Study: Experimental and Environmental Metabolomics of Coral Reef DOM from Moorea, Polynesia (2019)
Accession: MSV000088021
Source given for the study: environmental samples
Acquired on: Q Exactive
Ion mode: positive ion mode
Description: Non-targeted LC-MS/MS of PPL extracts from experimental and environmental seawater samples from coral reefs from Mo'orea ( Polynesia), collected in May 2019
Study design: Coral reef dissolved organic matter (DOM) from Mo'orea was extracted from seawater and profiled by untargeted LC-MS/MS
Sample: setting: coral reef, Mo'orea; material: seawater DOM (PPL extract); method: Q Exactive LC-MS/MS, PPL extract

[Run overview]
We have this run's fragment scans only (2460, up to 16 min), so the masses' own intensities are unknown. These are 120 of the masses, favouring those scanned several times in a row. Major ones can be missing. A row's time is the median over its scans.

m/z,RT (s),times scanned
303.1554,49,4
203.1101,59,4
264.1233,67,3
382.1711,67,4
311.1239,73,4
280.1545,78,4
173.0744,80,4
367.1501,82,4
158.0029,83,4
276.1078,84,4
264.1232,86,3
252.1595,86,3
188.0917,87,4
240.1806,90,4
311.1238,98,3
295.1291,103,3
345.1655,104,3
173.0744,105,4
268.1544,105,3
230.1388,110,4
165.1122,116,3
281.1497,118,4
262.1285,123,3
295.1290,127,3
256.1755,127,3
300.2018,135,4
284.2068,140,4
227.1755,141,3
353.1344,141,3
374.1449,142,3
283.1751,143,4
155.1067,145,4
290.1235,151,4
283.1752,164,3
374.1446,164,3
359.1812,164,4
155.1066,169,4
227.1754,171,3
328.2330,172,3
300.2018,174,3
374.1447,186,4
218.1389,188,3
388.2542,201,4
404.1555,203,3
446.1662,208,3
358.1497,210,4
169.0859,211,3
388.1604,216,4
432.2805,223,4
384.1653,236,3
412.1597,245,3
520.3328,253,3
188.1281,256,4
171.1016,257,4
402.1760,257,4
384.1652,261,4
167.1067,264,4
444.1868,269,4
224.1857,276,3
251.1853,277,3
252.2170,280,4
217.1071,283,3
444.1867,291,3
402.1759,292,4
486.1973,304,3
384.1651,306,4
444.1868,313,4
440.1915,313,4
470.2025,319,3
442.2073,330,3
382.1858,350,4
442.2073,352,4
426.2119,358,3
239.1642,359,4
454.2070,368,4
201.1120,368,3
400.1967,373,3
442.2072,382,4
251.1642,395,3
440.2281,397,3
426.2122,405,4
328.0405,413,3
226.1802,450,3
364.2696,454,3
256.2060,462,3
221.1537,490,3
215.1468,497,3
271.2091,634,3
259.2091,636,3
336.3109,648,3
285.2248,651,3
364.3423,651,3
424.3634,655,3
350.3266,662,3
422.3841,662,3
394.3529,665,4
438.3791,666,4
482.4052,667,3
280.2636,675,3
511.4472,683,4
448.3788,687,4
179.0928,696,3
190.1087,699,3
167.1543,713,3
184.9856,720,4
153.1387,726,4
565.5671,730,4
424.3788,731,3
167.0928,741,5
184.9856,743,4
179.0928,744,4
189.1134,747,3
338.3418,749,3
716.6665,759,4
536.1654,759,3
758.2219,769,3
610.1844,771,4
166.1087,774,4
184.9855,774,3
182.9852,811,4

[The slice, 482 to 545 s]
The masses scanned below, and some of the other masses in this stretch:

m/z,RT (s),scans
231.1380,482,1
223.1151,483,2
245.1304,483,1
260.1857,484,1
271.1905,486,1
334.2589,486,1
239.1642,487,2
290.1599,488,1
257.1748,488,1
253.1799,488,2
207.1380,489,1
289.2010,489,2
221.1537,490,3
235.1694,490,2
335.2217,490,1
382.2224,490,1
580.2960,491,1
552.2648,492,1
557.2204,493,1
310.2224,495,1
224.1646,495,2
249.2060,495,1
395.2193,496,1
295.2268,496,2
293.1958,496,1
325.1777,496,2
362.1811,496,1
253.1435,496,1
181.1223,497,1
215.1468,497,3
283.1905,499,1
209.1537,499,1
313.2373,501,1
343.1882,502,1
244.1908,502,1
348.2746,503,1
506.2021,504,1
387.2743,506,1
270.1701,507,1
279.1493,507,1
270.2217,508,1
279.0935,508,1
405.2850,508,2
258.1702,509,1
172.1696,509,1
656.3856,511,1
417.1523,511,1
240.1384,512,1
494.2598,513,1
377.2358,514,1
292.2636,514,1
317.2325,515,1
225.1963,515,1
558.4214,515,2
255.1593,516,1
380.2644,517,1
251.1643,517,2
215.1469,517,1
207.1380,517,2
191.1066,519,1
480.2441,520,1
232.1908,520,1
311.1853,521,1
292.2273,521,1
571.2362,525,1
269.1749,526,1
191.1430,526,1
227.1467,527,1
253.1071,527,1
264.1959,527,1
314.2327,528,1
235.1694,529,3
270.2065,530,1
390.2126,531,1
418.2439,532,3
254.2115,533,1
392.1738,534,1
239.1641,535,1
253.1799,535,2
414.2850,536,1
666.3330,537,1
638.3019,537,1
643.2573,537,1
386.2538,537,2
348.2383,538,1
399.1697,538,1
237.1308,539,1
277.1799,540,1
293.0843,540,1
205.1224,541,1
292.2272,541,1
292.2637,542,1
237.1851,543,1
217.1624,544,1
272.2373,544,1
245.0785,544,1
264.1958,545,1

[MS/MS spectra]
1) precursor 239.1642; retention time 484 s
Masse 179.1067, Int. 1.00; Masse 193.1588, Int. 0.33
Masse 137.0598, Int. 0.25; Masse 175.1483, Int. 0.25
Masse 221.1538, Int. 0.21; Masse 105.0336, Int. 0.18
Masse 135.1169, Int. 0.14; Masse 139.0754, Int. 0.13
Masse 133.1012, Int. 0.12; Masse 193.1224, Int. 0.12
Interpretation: Composition C14H23O3+; not identified further.
Peak assignments: 105.0336 = C7H5O+ | 133.1012 = C10H13+ | 135.1169 = C10H15+ | 137.0598 = C8H9O2+ | 139.0754 = C8H11O2+ | 175.1483 = C13H19+ | 179.1067 = C11H15O2+ | 193.1224 = C12H17O2+ | 193.1588 = C13H21O+ | 221.1538 = C14H21O2+

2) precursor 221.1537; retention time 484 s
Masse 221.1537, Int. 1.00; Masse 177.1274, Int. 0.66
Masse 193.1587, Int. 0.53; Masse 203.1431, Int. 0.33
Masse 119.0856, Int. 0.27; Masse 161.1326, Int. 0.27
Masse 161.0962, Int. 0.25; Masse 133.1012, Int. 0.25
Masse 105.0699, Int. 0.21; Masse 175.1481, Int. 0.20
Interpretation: Composition C14H21O2+; not identified further.
Peak assignments: 105.0699 = C8H9+ | 119.0856 = C9H11+ | 133.1012 = C10H13+ | 161.0962 = C11H13O+ | 161.1326 = C12H17+ | 175.1481 = C13H19+ | 177.1274 = C12H17O+ | 193.1587 = C13H21O+ | 203.1431 = C14H19O+ | 221.1537 = C14H21O2+ precursor

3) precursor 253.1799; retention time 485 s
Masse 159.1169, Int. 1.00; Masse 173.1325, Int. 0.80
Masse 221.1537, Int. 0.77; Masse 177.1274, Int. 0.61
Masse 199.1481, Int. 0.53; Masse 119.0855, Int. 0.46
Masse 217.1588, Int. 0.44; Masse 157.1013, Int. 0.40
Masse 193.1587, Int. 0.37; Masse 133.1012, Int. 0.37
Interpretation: Composition C15H25O3+; not identified further.
Peak assignments: 119.0855 = C9H11+ | 133.1012 = C10H13+ | 157.1013 = C12H13+ | 159.1169 = C12H15+ | 173.1325 = C13H17+ | 177.1274 = C12H17O+ | 193.1587 = C13H21O+ | 199.1481 = C15H19+ | 217.1588 = C15H21O+ | 221.1537 = C14H21O2+

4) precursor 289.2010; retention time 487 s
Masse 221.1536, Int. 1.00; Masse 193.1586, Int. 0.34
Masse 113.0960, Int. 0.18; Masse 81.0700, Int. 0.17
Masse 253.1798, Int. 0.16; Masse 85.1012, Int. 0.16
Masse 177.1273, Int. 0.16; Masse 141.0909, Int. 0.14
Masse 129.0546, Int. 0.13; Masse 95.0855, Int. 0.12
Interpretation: Likely formula C15H28O5 ([M+H]+, ion C15H29O5+).
Peak assignments: 81.0700 = C6H9+ | 85.1012 = C6H13+ | 95.0855 = C7H11+ | 113.0960 = C7H13O+ | 129.0546 = C6H9O3+ | 141.0909 = C8H13O2+ | 177.1273 = C12H17O+ | 193.1586 = C13H21O+ | 221.1536 = C14H21O2+ | 253.1798 = C15H25O3+

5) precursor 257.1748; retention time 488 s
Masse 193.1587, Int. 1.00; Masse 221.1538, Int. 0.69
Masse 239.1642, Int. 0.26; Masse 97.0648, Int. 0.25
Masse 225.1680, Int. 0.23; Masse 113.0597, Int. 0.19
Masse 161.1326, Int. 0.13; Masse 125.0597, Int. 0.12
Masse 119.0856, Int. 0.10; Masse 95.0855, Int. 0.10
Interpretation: Composition C14H25O4+; not identified further.
Peak assignments: 95.0855 = C7H11+ | 97.0648 = C6H9O+ | 113.0597 = C6H9O2+ | 119.0856 = C9H11+ | 125.0597 = C7H9O2+ | 161.1326 = C12H17+ | 193.1587 = C13H21O+ | 221.1538 = C14H21O2+ | 239.1642 = C14H23O3+

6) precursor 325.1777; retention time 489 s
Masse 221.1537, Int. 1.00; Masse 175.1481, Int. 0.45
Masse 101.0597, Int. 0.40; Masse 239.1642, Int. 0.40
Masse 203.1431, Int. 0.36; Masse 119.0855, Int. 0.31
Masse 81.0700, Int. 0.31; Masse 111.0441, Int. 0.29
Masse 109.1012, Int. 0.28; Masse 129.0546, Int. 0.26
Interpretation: Composition C19H26NaO3+; not identified further. This ion alone may not settle the call.
Peak assignments: 81.0700 = C6H9+ | 101.0597 = C5H9O2+ | 109.1012 = C8H13+ | 111.0441 = C6H7O2+ | 119.0855 = C9H11+ | 129.0546 = C6H9O3+ | 175.1481 = C13H19+ | 203.1431 = C14H19O+ | 221.1537 = C14H21O2+ | 239.1642 = C14H23O3+

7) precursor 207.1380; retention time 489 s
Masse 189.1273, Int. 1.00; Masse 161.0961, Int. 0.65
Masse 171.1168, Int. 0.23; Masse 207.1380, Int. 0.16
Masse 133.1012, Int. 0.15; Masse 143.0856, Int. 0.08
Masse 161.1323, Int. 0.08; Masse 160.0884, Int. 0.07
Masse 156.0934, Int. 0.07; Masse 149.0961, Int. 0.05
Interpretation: Composition C13H19O2+; not identified further.
Peak assignments: 133.1012 = C10H13+ | 143.0856 = C11H11+ | 149.0961 = C10H13O+ | 161.0961 = C11H13O+ | 161.1323 = C12H17+ | 171.1168 = C13H15+ | 189.1273 = C13H17O+ | 207.1380 = C13H19O2+ precursor

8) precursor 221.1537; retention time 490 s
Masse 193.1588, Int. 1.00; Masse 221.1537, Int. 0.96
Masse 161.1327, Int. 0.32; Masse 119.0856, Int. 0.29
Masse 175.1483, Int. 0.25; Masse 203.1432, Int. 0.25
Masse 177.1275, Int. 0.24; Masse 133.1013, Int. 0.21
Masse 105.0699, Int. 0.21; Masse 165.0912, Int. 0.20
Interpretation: Composition C14H21O2+; not identified further.
Peak assignments: 105.0699 = C8H9+ | 119.0856 = C9H11+ | 133.1013 = C10H13+ | 161.1327 = C12H17+ | 165.0912 = C10H13O2+ | 175.1483 = C13H19+ | 177.1275 = C12H17O+ | 193.1588 = C13H21O+ | 203.1432 = C14H19O+ | 221.1537 = C14H21O2+ precursor

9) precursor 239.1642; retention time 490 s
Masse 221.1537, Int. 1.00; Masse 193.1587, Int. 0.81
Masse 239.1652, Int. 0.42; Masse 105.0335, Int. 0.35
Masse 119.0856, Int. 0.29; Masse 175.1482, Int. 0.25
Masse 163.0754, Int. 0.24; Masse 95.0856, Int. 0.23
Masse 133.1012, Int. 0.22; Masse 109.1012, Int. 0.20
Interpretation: Composition C14H23O3+; not identified further.
Peak assignments: 95.0856 = C7H11+ | 105.0335 = C7H5O+ | 109.1012 = C8H13+ | 119.0856 = C9H11+ | 133.1012 = C10H13+ | 175.1482 = C13H19+ | 193.1587 = C13H21O+ | 221.1537 = C14H21O2+ | 239.1652 = C14H23O3+ precursor

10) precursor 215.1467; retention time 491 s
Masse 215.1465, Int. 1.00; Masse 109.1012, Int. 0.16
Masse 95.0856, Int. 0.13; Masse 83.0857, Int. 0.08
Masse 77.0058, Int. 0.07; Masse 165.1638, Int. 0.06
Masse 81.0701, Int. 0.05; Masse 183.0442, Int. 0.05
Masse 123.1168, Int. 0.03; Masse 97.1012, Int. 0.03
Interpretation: Likely formula C12H22OS ([M+H]+, ion C12H23OS+).
Peak assignments: 77.0058 = C2H5OS+ | 81.0701 = C6H9+ | 83.0857 = C6H11+ | 95.0856 = C7H11+ | 97.1012 = C7H13+ | 109.1012 = C8H13+ | 123.1168 = C9H15+ | 165.1638 = C12H21+ | 215.1465 = C12H23OS+ precursor

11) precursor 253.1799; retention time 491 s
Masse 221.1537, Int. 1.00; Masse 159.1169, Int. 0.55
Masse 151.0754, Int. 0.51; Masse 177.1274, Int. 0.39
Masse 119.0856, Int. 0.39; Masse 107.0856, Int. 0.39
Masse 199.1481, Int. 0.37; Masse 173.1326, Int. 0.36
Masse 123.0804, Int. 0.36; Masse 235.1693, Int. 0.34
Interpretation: Likely formula C15H24O3 ([M+H]+, ion C15H25O3+).
Peak assignments: 107.0856 = C8H11+ | 119.0856 = C9H11+ | 123.0804 = C8H11O+ | 151.0754 = C9H11O2+ | 159.1169 = C12H15+ | 173.1326 = C13H17+ | 177.1274 = C12H17O+ | 199.1481 = C15H19+ | 221.1537 = C14H21O2+ | 235.1693 = C15H23O2+

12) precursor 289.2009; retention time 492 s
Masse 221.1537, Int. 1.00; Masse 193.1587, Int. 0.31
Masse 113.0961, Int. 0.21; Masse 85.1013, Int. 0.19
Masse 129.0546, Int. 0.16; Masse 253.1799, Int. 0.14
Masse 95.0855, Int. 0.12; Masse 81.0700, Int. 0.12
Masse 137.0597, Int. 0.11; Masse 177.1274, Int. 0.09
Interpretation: Likely formula C15H28O5 ([M+H]+, ion C15H29O5+).
Peak assignments: 81.0700 = C6H9+ | 85.1013 = C6H13+ | 95.0855 = C7H11+ | 113.0961 = C7H13O+ | 129.0546 = C6H9O3+ | 137.0597 = C8H9O2+ | 177.1274 = C12H17O+ | 193.1587 = C13H21O+ | 221.1537 = C14H21O2+ | 253.1799 = C15H25O3+

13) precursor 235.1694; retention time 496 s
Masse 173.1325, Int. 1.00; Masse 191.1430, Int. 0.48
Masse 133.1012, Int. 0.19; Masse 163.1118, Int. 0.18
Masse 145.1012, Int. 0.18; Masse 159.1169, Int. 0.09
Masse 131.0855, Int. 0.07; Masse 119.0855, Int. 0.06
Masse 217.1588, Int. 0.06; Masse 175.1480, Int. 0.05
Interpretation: Composition C15H23O2+; not identified further.
Peak assignments: 119.0855 = C9H11+ | 131.0855 = C10H11+ | 133.1012 = C10H13+ | 145.1012 = C11H13+ | 159.1169 = C12H15+ | 163.1118 = C11H15O+ | 173.1325 = C13H17+ | 175.1480 = C13H19+ | 191.1430 = C13H19O+ | 217.1588 = C15H21O+

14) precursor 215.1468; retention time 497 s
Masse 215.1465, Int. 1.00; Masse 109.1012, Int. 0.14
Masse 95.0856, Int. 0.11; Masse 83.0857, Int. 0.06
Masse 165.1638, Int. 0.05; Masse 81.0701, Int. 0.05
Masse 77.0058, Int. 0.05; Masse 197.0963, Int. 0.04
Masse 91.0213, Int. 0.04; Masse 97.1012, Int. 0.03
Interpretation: Likely formula C12H22OS ([M+H]+, ion C12H23OS+).
Peak assignments: 77.0058 = C2H5OS+ | 81.0701 = C6H9+ | 83.0857 = C6H11+ | 91.0213 = C3H7OS+ | 95.0856 = C7H11+ | 97.1012 = C7H13+ | 109.1012 = C8H13+ | 165.1638 = C12H21+ | 215.1465 = C12H23OS+ precursor

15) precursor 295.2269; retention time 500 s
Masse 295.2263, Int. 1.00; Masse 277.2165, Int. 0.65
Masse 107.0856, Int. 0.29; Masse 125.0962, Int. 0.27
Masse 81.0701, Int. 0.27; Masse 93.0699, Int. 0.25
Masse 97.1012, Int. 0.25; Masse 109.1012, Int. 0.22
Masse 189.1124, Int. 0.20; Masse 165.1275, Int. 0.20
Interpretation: Composition C18H31O3+; not identified further.
Peak assignments: 81.0701 = C6H9+ | 93.0699 = C7H9+ | 97.1012 = C7H13+ | 107.0856 = C8H11+ | 109.1012 = C8H13+ | 125.0962 = C8H13O+ | 165.1275 = C11H17O+ | 277.2165 = C18H29O2+ | 295.2263 = C18H31O3+ precursor

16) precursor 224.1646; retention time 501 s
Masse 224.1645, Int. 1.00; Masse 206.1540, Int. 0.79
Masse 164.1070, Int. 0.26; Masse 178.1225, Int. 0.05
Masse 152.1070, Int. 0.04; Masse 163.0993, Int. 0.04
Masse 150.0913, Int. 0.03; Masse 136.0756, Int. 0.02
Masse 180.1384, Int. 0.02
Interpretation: Likely formula C13H21NO2 ([M+H]+, ion C13H22NO2+).
Peak assignments: 152.1070 = C9H14NO+ | 164.1070 = C10H14NO+ | 178.1225 = C11H16NO+ | 206.1540 = C13H20NO+ | 224.1645 = C13H22NO2+ precursor

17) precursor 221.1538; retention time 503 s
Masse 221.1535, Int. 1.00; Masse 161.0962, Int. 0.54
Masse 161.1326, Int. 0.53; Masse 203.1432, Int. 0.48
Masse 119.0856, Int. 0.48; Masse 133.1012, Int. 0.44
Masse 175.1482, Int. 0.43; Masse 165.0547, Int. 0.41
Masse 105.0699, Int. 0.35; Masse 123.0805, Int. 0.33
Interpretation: Composition C14H21O2+; not identified further.
Peak assignments: 105.0699 = C8H9+ | 119.0856 = C9H11+ | 123.0805 = C8H11O+ | 133.1012 = C10H13+ | 161.0962 = C11H13O+ | 161.1326 = C12H17+ | 175.1482 = C13H19+ | 203.1432 = C14H19O+ | 221.1535 = C14H21O2+ precursor

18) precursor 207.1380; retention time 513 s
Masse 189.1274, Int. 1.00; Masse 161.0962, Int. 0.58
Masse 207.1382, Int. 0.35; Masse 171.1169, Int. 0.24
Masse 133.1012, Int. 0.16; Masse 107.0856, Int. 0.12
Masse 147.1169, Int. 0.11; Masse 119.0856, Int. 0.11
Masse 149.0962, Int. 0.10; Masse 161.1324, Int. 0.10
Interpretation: Likely formula C13H18O2 ([M+H]+, ion C13H19O2+).
Peak assignments: 107.0856 = C8H11+ | 119.0856 = C9H11+ | 133.1012 = C10H13+ | 147.1169 = C11H15+ | 149.0962 = C10H13O+ | 161.0962 = C11H13O+ | 161.1324 = C12H17+ | 171.1169 = C13H15+ | 189.1274 = C13H17O+ | 207.1382 = C13H19O2+ precursor

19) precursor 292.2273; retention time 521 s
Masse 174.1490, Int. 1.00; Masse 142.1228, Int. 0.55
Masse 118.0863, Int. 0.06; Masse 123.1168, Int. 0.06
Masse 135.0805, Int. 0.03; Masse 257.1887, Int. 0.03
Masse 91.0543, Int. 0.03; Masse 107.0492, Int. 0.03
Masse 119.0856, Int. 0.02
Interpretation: Composition C18H30NO2+; not identified further.
Peak assignments: 118.0863 = C5H12NO2+ | 123.1168 = C9H15+ | 142.1228 = C8H16NO+ | 174.1490 = C9H20NO2+

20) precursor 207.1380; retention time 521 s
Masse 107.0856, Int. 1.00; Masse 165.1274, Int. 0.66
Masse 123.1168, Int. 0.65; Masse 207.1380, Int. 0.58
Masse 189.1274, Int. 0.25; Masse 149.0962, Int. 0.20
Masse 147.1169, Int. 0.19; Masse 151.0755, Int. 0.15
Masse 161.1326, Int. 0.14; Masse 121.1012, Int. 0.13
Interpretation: Composition C13H19O2+; not identified further.
Structure candidates for C13H18O2 [M+H]+, most likely first: 4-Oxo-b-ionone, CC(=O)C=CC1=C(C)C(=O)CCC1(C)C, p=0.11 | 3,5,5-trimethyl-4-[(E)-3-oxobut-1-enyl]cyclohex-2-en-1-one, CC(=O)C=CC1C(C)=CC(=O)CC1(C)C, p=0.06 | not listed, p=0.83
Peak assignments: 107.0856 = C8H11+ | 121.1012 = C9H13+ | 123.1168 = C9H15+ | 147.1169 = C11H15+ | 149.0962 = C10H13O+ | 151.0755 = C9H11O2+ | 161.1326 = C12H17+ | 165.1274 = C11H17O+ | 189.1274 = C13H17O+ | 207.1380 = C13H19O2+ precursor

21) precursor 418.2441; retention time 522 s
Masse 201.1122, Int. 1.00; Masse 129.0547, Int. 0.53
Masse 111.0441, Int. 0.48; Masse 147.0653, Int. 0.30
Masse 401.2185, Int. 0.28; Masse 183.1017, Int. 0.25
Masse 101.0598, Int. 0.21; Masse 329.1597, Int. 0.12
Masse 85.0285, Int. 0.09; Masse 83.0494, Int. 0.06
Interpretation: Composition C20H36NO8+; not identified further.
Peak assignments: 83.0494 = C5H7O+ | 85.0285 = C4H5O2+ | 101.0598 = C5H9O2+ | 111.0441 = C6H7O2+ | 129.0547 = C6H9O3+ | 147.0653 = C6H11O4+ | 183.1017 = C10H15O3+ | 201.1122 = C10H17O4+ | 329.1597 = C16H25O7+

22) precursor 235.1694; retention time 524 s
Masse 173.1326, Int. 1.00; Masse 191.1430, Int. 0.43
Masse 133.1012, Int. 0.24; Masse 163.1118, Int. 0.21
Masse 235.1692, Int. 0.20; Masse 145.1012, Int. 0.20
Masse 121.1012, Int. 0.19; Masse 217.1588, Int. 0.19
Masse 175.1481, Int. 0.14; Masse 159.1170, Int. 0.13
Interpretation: Composition C15H23O2+; not identified further.
Peak assignments: 121.1012 = C9H13+ | 133.1012 = C10H13+ | 145.1012 = C11H13+ | 159.1170 = C12H15+ | 163.1118 = C11H15O+ | 173.1326 = C13H17+ | 175.1481 = C13H19+ | 191.1430 = C13H19O+ | 217.1588 = C15H21O+ | 235.1692 = C15H23O2+ precursor

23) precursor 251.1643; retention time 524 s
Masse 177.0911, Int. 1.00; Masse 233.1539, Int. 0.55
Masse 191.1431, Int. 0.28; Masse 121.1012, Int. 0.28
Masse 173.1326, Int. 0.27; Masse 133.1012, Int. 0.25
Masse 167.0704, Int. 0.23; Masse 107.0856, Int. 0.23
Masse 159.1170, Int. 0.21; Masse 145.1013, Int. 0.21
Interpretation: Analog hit: Walleminone | C=C1CC(O)C(O)C(C)C(=O)CC2C1CC2(C)C | [M+H-H2O]+ | delta +15.9949 | +O. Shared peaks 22, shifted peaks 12. Ion formula C15H23O3+. The scaffold is a hypothesis.
Peak assignments: 107.0856 = C8H11+ | 121.1012 = C9H13+ | 133.1012 = C10H13+ | 145.1013 = C11H13+ | 159.1170 = C12H15+ | 173.1326 = C13H17+ | 177.0911 = C11H13O2+ | 191.1431 = C13H19O+ | 233.1539 = C15H21O2+

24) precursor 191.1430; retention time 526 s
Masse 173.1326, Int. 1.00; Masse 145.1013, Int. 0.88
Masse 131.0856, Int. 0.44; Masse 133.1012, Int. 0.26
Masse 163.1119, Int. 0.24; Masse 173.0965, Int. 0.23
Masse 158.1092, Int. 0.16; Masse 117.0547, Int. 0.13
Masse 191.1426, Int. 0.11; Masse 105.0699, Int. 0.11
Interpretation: Composition C13H19O+; not identified further.
Peak assignments: 105.0699 = C8H9+ | 131.0856 = C10H11+ | 133.1012 = C10H13+ | 145.1013 = C11H13+ | 158.1092 = C12H14+• | 163.1119 = C11H15O+ | 173.1326 = C13H17+ | 191.1426 = C13H19O+ precursor

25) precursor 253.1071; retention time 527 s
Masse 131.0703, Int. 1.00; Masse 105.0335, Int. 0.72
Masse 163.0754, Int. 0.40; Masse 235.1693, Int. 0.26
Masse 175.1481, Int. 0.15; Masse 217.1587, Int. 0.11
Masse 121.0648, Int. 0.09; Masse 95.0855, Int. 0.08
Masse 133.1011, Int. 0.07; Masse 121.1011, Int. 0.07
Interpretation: Likely formula C13H16O5 ([M+H]+, ion C13H17O5+). Likely class: Benzene and substituted derivatives.
Peak assignments: 95.0855 = C7H11+ | 105.0335 = C7H5O+ | 121.0648 = C8H9O+ | 121.1011 = C9H13+ | 131.0703 = C6H11O3+ | 133.1011 = C10H13+ | 163.0754 = C10H11O2+

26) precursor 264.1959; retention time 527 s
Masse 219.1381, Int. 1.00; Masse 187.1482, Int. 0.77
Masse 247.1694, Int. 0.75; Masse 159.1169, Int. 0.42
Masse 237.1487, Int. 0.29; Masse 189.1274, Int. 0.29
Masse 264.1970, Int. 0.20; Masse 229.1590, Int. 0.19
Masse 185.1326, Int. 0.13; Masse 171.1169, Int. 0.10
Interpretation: Composition C16H26NO2+; not identified further.
Peak assignments: 159.1169 = C12H15+ | 171.1169 = C13H15+ | 185.1326 = C14H17+ | 187.1482 = C14H19+ | 189.1274 = C13H17O+ | 219.1381 = C14H19O2+ | 229.1590 = C16H21O+ | 247.1694 = C16H23O2+ | 264.1970 = C16H26NO2+ precursor

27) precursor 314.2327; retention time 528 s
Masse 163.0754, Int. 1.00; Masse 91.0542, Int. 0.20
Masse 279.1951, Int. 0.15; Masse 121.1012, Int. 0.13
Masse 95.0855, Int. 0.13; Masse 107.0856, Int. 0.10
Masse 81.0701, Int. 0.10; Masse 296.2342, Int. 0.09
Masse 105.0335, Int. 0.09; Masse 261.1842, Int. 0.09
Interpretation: Likely formula C17H28O4 ([M+NH4]+, ion C17H32NO4+).
Peak assignments: 81.0701 = C6H9+ | 91.0542 = C7H7+ | 95.0855 = C7H11+ | 105.0335 = C7H5O+ | 107.0856 = C8H11+ | 121.1012 = C9H13+ | 163.0754 = C10H11O2+ | 261.1842 = C17H25O2+ | 279.1951 = C17H27O3+

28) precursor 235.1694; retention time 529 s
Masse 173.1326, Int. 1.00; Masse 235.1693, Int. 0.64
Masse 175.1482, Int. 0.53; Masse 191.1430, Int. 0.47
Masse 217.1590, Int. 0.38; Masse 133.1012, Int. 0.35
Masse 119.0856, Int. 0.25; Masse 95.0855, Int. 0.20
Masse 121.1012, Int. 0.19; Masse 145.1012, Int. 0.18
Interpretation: Composition C15H23O2+; not identified further.
Peak assignments: 95.0855 = C7H11+ | 119.0856 = C9H11+ | 121.1012 = C9H13+ | 133.1012 = C10H13+ | 145.1012 = C11H13+ | 173.1326 = C13H17+ | 175.1482 = C13H19+ | 191.1430 = C13H19O+ | 217.1590 = C15H21O+ | 235.1693 = C15H23O2+ precursor

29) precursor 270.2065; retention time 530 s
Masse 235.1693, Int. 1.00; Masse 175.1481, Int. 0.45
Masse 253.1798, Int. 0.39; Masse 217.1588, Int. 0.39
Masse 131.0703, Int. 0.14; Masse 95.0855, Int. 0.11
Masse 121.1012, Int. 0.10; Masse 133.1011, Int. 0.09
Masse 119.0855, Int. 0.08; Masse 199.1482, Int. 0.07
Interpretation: Likely formula C15H24O3 ([M+NH4]+, ion C15H28NO3+).
Peak assignments: 95.0855 = C7H11+ | 119.0855 = C9H11+ | 121.1012 = C9H13+ | 131.0703 = C6H11O3+ | 133.1011 = C10H13+ | 175.1481 = C13H19+ | 199.1482 = C15H19+ | 217.1588 = C15H21O+ | 235.1693 = C15H23O2+ | 253.1798 = C15H25O3+

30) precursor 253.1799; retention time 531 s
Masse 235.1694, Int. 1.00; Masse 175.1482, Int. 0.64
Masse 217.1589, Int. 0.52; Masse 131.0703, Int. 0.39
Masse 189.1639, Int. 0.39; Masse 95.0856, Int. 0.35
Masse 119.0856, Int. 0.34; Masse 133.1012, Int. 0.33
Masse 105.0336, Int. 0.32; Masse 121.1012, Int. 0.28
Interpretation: Composition C15H25O3+; not identified further.
Peak assignments: 95.0856 = C7H11+ | 105.0336 = C7H5O+ | 119.0856 = C9H11+ | 121.1012 = C9H13+ | 131.0703 = C6H11O3+ | 133.1012 = C10H13+ | 175.1482 = C13H19+ | 189.1639 = C14H21+ | 217.1589 = C15H21O+ | 235.1694 = C15H23O2+

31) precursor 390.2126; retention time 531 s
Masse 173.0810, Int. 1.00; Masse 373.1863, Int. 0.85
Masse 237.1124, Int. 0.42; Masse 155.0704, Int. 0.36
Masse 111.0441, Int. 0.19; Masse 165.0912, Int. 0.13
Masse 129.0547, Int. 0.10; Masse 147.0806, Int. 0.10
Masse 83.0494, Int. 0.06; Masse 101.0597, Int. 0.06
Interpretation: Likely formula C18H28O8 ([M+NH4]+, ion C18H32NO8+).
Structure candidates for C18H28O8 [M+NH4]+, most likely first: O=C1CCCCC(=O)OCCOC(=O)CCCCC(=O)OCCCCO1 (in silico), p=0.11 | not listed, p=0.89
Peak assignments: 83.0494 = C5H7O+ | 101.0597 = C5H9O2+ | 111.0441 = C6H7O2+ | 129.0547 = C6H9O3+ | 147.0806 = C10H11O+ | 155.0704 = C8H11O3+ | 165.0912 = C10H13O2+ | 173.0810 = C8H13O4+ | 373.1863 = C18H29O8+

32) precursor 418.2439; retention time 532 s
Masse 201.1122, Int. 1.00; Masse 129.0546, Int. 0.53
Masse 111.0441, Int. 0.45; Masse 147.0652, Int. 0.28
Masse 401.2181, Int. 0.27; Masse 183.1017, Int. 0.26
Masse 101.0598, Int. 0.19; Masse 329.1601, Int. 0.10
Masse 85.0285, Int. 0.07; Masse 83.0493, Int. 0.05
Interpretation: Composition C20H36NO8+; not identified further.
Peak assignments: 83.0493 = C5H7O+ | 85.0285 = C4H5O2+ | 101.0598 = C5H9O2+ | 111.0441 = C6H7O2+ | 129.0546 = C6H9O3+ | 147.0652 = C6H11O4+ | 183.1017 = C10H15O3+ | 201.1122 = C10H17O4+ | 329.1601 = C16H25O7+ | 401.2181 = C20H33O8+

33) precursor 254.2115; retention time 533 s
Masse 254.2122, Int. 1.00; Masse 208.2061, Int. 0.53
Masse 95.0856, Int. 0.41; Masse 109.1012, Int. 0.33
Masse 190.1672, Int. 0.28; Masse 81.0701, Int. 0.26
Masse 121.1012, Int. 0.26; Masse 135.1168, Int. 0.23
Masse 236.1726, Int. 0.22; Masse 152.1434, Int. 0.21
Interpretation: Composition C15H28NO2+; not identified further.
Peak assignments: 81.0701 = C6H9+ | 95.0856 = C7H11+ | 109.1012 = C8H13+ | 121.1012 = C9H13+ | 135.1168 = C10H15+ | 152.1434 = C10H18N+ | 208.2061 = C14H26N+ | 254.2122 = C15H28NO2+ precursor

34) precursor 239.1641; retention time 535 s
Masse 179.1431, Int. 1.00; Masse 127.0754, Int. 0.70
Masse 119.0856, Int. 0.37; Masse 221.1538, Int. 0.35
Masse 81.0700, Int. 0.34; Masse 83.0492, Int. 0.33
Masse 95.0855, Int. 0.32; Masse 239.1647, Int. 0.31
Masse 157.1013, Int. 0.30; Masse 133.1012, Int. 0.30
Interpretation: Composition C14H23O3+; not identified further.
Peak assignments: 81.0700 = C6H9+ | 83.0492 = C5H7O+ | 95.0855 = C7H11+ | 119.0856 = C9H11+ | 127.0754 = C7H11O2+ | 133.1012 = C10H13+ | 157.1013 = C12H13+ | 179.1431 = C12H19O+ | 221.1538 = C14H21O2+ | 239.1647 = C14H23O3+ precursor

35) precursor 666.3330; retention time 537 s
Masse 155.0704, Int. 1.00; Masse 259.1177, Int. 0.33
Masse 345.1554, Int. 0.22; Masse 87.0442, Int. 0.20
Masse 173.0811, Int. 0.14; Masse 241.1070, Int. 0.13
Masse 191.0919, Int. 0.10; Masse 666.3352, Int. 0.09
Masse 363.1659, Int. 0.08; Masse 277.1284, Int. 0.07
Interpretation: Likely formula C30H48O15 ([M+NH4]+, ion C30H52NO15+). Likely class: Carboxylic acids and derivatives.
Structure candidates for C30H48O15 [M+NH4]+, most likely first: CCOC(=O)CC(C)OC(=O)CC(C)OC(=O)CC(C)OC(=O)CC(C)OC(=O)CC(C)OC(=O)CC(C)OC(=O)CC(C)O (in silico), p=0.14 | not listed, p=0.86
Peak assignments: 87.0442 = C4H7O2+ | 155.0704 = C8H11O3+ | 173.0811 = C8H13O4+ | 191.0919 = C8H15O5+ | 241.1070 = C12H17O5+ | 259.1177 = C12H19O6+ | 277.1284 = C12H21O7+ | 345.1554 = C16H25O8+ | 363.1659 = C16H27O9+ | 666.3352 = C30H52NO15+ precursor

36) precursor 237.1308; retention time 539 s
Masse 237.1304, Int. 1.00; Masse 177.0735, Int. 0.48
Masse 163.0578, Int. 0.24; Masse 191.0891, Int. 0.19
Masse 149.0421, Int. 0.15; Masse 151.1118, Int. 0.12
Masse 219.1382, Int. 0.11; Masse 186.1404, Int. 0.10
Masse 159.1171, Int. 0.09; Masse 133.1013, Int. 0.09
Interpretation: Composition C14H21OS+; not identified further.
Peak assignments: 133.1013 = C10H13+ | 149.0421 = C9H9S+ | 151.1118 = C10H15O+ | 159.1171 = C12H15+ | 163.0578 = C10H11S+ | 177.0735 = C11H13S+ | 186.1404 = C14H18+• | 191.0891 = C12H15S+ | 237.1304 = C14H21OS+ precursor

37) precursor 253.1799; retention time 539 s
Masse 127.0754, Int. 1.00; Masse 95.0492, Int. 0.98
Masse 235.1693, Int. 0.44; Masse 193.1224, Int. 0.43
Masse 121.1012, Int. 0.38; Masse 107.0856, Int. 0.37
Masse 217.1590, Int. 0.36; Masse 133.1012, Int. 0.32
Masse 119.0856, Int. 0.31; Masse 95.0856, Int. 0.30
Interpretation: Likely formula C15H24O3 ([M+H]+, ion C15H25O3+).
Peak assignments: 95.0492 = C6H7O+ | 95.0856 = C7H11+ | 107.0856 = C8H11+ | 119.0856 = C9H11+ | 121.1012 = C9H13+ | 127.0754 = C7H11O2+ | 133.1012 = C10H13+ | 193.1224 = C12H17O2+ | 217.1590 = C15H21O+ | 235.1693 = C15H23O2+

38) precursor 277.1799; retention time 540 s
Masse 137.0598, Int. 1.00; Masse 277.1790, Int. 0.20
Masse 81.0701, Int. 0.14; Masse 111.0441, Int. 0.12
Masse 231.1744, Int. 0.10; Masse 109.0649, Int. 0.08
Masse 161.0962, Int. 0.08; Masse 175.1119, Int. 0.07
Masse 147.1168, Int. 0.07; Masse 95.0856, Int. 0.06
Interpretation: Composition C17H25O3+; not identified further.
Peak assignments: 81.0701 = C6H9+ | 95.0856 = C7H11+ | 109.0649 = C7H9O+ | 111.0441 = C6H7O2+ | 137.0598 = C8H9O2+ | 147.1168 = C11H15+ | 161.0962 = C11H13O+ | 175.1119 = C12H15O+ | 231.1744 = C16H23O+ | 277.1790 = C17H25O3+ precursor

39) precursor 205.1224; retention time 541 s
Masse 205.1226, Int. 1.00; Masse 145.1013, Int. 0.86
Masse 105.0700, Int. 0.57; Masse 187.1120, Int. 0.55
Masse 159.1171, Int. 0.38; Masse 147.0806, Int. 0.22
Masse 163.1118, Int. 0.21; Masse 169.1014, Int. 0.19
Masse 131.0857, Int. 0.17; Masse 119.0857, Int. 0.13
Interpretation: Composition C13H17O2+; not identified further.
Peak assignments: 105.0700 = C8H9+ | 119.0857 = C9H11+ | 131.0857 = C10H11+ | 145.1013 = C11H13+ | 147.0806 = C10H11O+ | 159.1171 = C12H15+ | 163.1118 = C11H15O+ | 169.1014 = C13H13+ | 187.1120 = C13H15O+ | 205.1226 = C13H17O2+ precursor

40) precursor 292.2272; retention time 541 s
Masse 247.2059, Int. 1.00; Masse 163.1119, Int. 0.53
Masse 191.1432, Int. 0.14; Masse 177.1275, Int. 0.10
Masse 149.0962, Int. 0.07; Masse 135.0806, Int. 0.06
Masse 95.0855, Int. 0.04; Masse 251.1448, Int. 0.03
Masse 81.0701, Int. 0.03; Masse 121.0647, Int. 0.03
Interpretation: Composition C18H30NO2+; not identified further.
Peak assignments: 95.0855 = C7H11+ | 135.0806 = C9H11O+ | 149.0962 = C10H13O+ | 163.1119 = C11H15O+ | 177.1275 = C12H17O+ | 191.1432 = C13H19O+ | 247.2059 = C17H27O+

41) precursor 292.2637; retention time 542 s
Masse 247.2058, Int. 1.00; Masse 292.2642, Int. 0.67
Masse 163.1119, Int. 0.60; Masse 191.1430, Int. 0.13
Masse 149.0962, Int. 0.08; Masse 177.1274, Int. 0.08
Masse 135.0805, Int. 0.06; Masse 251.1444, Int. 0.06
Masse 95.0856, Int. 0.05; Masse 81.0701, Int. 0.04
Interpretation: Composition C19H34NO+; not identified further. Likely class: Benzene and substituted derivatives.
Peak assignments: 95.0856 = C7H11+ | 135.0805 = C9H11O+ | 149.0962 = C10H13O+ | 163.1119 = C11H15O+ | 177.1274 = C12H17O+ | 191.1430 = C13H19O+ | 247.2058 = C17H27O+ | 292.2642 = C19H34NO+ precursor

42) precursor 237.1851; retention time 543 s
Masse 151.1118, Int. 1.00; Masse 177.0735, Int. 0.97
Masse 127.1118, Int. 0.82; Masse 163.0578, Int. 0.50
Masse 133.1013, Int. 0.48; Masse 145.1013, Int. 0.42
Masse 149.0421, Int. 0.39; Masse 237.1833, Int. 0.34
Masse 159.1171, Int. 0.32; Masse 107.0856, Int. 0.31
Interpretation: Likely formula C15H24O2 ([M+H]+, ion C15H25O2+).
Peak assignments: 107.0856 = C8H11+ | 127.1118 = C8H15O+ | 133.1013 = C10H13+ | 151.1118 = C10H15O+ | 159.1171 = C12H15+ | 237.1833 = C15H25O2+ precursor

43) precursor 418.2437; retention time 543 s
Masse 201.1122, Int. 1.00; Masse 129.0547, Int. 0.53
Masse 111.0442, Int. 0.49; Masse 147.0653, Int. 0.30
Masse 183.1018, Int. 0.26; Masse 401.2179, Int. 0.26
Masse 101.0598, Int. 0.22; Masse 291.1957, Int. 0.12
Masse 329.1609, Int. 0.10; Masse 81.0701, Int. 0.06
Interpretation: Composition C20H36NO8+; not identified further.
Peak assignments: 81.0701 = C6H9+ | 101.0598 = C5H9O2+ | 111.0442 = C6H7O2+ | 129.0547 = C6H9O3+ | 147.0653 = C6H11O4+ | 183.1018 = C10H15O3+ | 201.1122 = C10H17O4+ | 291.1957 = C18H27O3+ | 401.2179 = C20H33O8+

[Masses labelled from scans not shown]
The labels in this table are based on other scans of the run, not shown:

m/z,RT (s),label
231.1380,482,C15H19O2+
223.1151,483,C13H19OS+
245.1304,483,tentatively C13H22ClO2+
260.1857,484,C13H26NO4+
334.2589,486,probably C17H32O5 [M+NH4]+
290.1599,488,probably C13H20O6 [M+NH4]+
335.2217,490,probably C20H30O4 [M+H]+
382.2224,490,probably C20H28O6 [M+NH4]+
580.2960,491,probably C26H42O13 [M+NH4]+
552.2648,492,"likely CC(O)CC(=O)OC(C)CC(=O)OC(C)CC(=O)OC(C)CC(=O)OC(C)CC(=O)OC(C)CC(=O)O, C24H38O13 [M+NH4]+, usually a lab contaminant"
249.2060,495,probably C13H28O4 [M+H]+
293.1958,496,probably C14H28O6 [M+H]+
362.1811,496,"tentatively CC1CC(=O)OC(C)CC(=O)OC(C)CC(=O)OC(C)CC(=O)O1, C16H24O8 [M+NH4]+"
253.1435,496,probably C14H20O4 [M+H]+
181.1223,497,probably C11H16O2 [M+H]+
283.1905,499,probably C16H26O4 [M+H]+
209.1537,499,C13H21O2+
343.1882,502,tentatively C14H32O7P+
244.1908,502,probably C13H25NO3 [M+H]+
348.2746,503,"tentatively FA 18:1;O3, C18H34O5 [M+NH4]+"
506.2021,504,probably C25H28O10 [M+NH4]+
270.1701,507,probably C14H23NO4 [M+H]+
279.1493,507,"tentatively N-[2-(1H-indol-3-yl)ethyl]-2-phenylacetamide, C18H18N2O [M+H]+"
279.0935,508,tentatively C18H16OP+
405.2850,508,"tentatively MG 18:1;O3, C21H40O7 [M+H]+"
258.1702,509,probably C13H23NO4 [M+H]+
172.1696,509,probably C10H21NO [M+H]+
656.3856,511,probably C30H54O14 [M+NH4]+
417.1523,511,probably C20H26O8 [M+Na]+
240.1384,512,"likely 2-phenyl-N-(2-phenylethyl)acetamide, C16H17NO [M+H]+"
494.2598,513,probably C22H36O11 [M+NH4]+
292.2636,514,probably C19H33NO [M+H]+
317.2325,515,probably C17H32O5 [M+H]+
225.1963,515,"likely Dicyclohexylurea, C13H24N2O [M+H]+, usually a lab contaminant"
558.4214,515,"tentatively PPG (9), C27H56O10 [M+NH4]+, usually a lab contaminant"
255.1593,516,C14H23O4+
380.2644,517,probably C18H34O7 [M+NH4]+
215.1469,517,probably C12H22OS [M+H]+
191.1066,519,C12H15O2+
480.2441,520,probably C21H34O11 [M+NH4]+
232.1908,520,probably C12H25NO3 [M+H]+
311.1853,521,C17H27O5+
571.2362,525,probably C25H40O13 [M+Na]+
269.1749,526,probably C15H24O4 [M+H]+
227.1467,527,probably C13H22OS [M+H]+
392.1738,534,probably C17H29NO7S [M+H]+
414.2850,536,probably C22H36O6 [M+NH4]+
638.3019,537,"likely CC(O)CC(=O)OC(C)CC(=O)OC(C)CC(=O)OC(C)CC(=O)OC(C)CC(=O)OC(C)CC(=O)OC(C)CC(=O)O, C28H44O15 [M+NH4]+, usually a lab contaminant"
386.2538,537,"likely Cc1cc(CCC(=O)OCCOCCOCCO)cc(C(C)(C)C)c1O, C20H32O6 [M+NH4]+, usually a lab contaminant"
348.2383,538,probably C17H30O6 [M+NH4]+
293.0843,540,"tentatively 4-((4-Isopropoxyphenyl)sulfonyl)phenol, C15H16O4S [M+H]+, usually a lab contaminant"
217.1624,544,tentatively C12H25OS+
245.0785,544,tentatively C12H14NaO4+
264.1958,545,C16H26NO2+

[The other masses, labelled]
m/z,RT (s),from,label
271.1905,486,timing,probably [M+H-H2O]+ of the molecule that gives 289.2010 (C15H28O5)
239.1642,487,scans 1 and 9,C14H23O3+
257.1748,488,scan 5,C14H25O4+
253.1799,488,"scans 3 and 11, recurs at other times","probably C15H24O3 [M+H]+ (perhaps background, or a peak's tail)"
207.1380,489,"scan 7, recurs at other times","C13H19O2+ (perhaps background, or a peak's tail)"
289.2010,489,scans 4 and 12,probably C15H28O5 [M+H]+
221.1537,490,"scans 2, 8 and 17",C14H21O2+
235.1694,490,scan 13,C15H23O2+
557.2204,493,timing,"probably [M+Na]+ of the molecule that gives 552.2648 (C24H38O13), usually a lab contaminant"
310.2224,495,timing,probably [M+NH4]+ of the molecule that gives 293.1958 (C14H28O6)
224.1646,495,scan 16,probably C13H21NO2 [M+H]+
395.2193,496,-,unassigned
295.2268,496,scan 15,C18H31O3+
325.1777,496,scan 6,probably C19H26NaO3+
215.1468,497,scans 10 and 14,probably C12H22OS [M+H]+
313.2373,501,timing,probably [M+H-H2O]+ of the molecule that gives 348.2746 (tentatively FA 18:1;O3)
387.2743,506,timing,probably [M+H-H2O]+ of the molecule that gives 405.2850 (tentatively MG 18:1;O3)
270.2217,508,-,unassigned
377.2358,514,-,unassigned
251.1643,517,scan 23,C15H23O3+
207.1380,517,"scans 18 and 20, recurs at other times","probably C13H18O2 [M+H]+ (perhaps background, or a peak's tail)"
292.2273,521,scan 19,C18H30NO2+
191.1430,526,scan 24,C13H19O+
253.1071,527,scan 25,probably C13H16O5 [M+H]+
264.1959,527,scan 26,C16H26NO2+
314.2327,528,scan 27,probably C17H28O4 [M+NH4]+
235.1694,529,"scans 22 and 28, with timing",probably [M+H-H2O]+ of the molecule that gives 270.2065 (C15H24O3)
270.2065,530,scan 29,probably C15H24O3 [M+NH4]+
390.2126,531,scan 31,probably C18H28O8 [M+NH4]+
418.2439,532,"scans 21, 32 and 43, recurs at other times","C20H36NO8+ (perhaps background, or a peak's tail)"
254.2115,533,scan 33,C15H28NO2+
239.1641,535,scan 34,C14H23O3+
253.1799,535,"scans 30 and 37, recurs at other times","probably C15H24O3 [M+H]+ (perhaps background, or a peak's tail)"
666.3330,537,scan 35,probably C30H48O15 [M+NH4]+
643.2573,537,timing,"probably [M+Na]+ of the molecule that gives 638.3019 (C28H44O15), usually a lab contaminant"
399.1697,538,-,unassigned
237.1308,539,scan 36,C14H21OS+
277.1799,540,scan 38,C17H25O3+
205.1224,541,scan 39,C13H17O2+
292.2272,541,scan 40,C18H30NO2+
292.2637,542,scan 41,C19H34NO+
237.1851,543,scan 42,probably C15H24O2 [M+H]+
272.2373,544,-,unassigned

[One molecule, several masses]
- At 489 s, 2 masses probably come from one molecule, C15H28O5: 289.2010 [M+H]+ and 271.1905 [M+H-H2O]+.
- At 492 s, 2 masses probably come from one molecule, likely CC(O)CC(=O)OC(C)CC(=O)OC(C)CC(=O)OC(C)CC(=O)OC(C)CC(=O)OC(C)CC(=O)O (C24H38O13), usually a lab contaminant: 552.2648 [M+NH4]+ and 557.2204 [M+Na]+.
- At 496 s, 2 masses probably come from one molecule, C14H28O6: 293.1958 [M+H]+ and 310.2224 [M+NH4]+.
- At 503 s, 2 masses probably come from one molecule, tentatively FA 18:1;O3 (C18H34O5): 348.2746 [M+NH4]+ and 313.2373 [M+H-H2O]+.
- At 508 s, 2 masses probably come from one molecule, tentatively MG 18:1;O3 (C21H40O7): 405.2850 [M+H]+ and 387.2743 [M+H-H2O]+.
- At 530 s, 2 masses probably come from one molecule, C15H24O3: 270.2065 [M+NH4]+ and 235.1694 [M+H-H2O]+.
- At 537 s, 2 masses probably come from one molecule, likely CC(O)CC(=O)OC(C)CC(=O)OC(C)CC(=O)OC(C)CC(=O)OC(C)CC(=O)OC(C)CC(=O)OC(C)CC(=O)O (C28H44O15), usually a lab contaminant: 638.3019 [M+NH4]+ and 643.2573 [M+Na]+.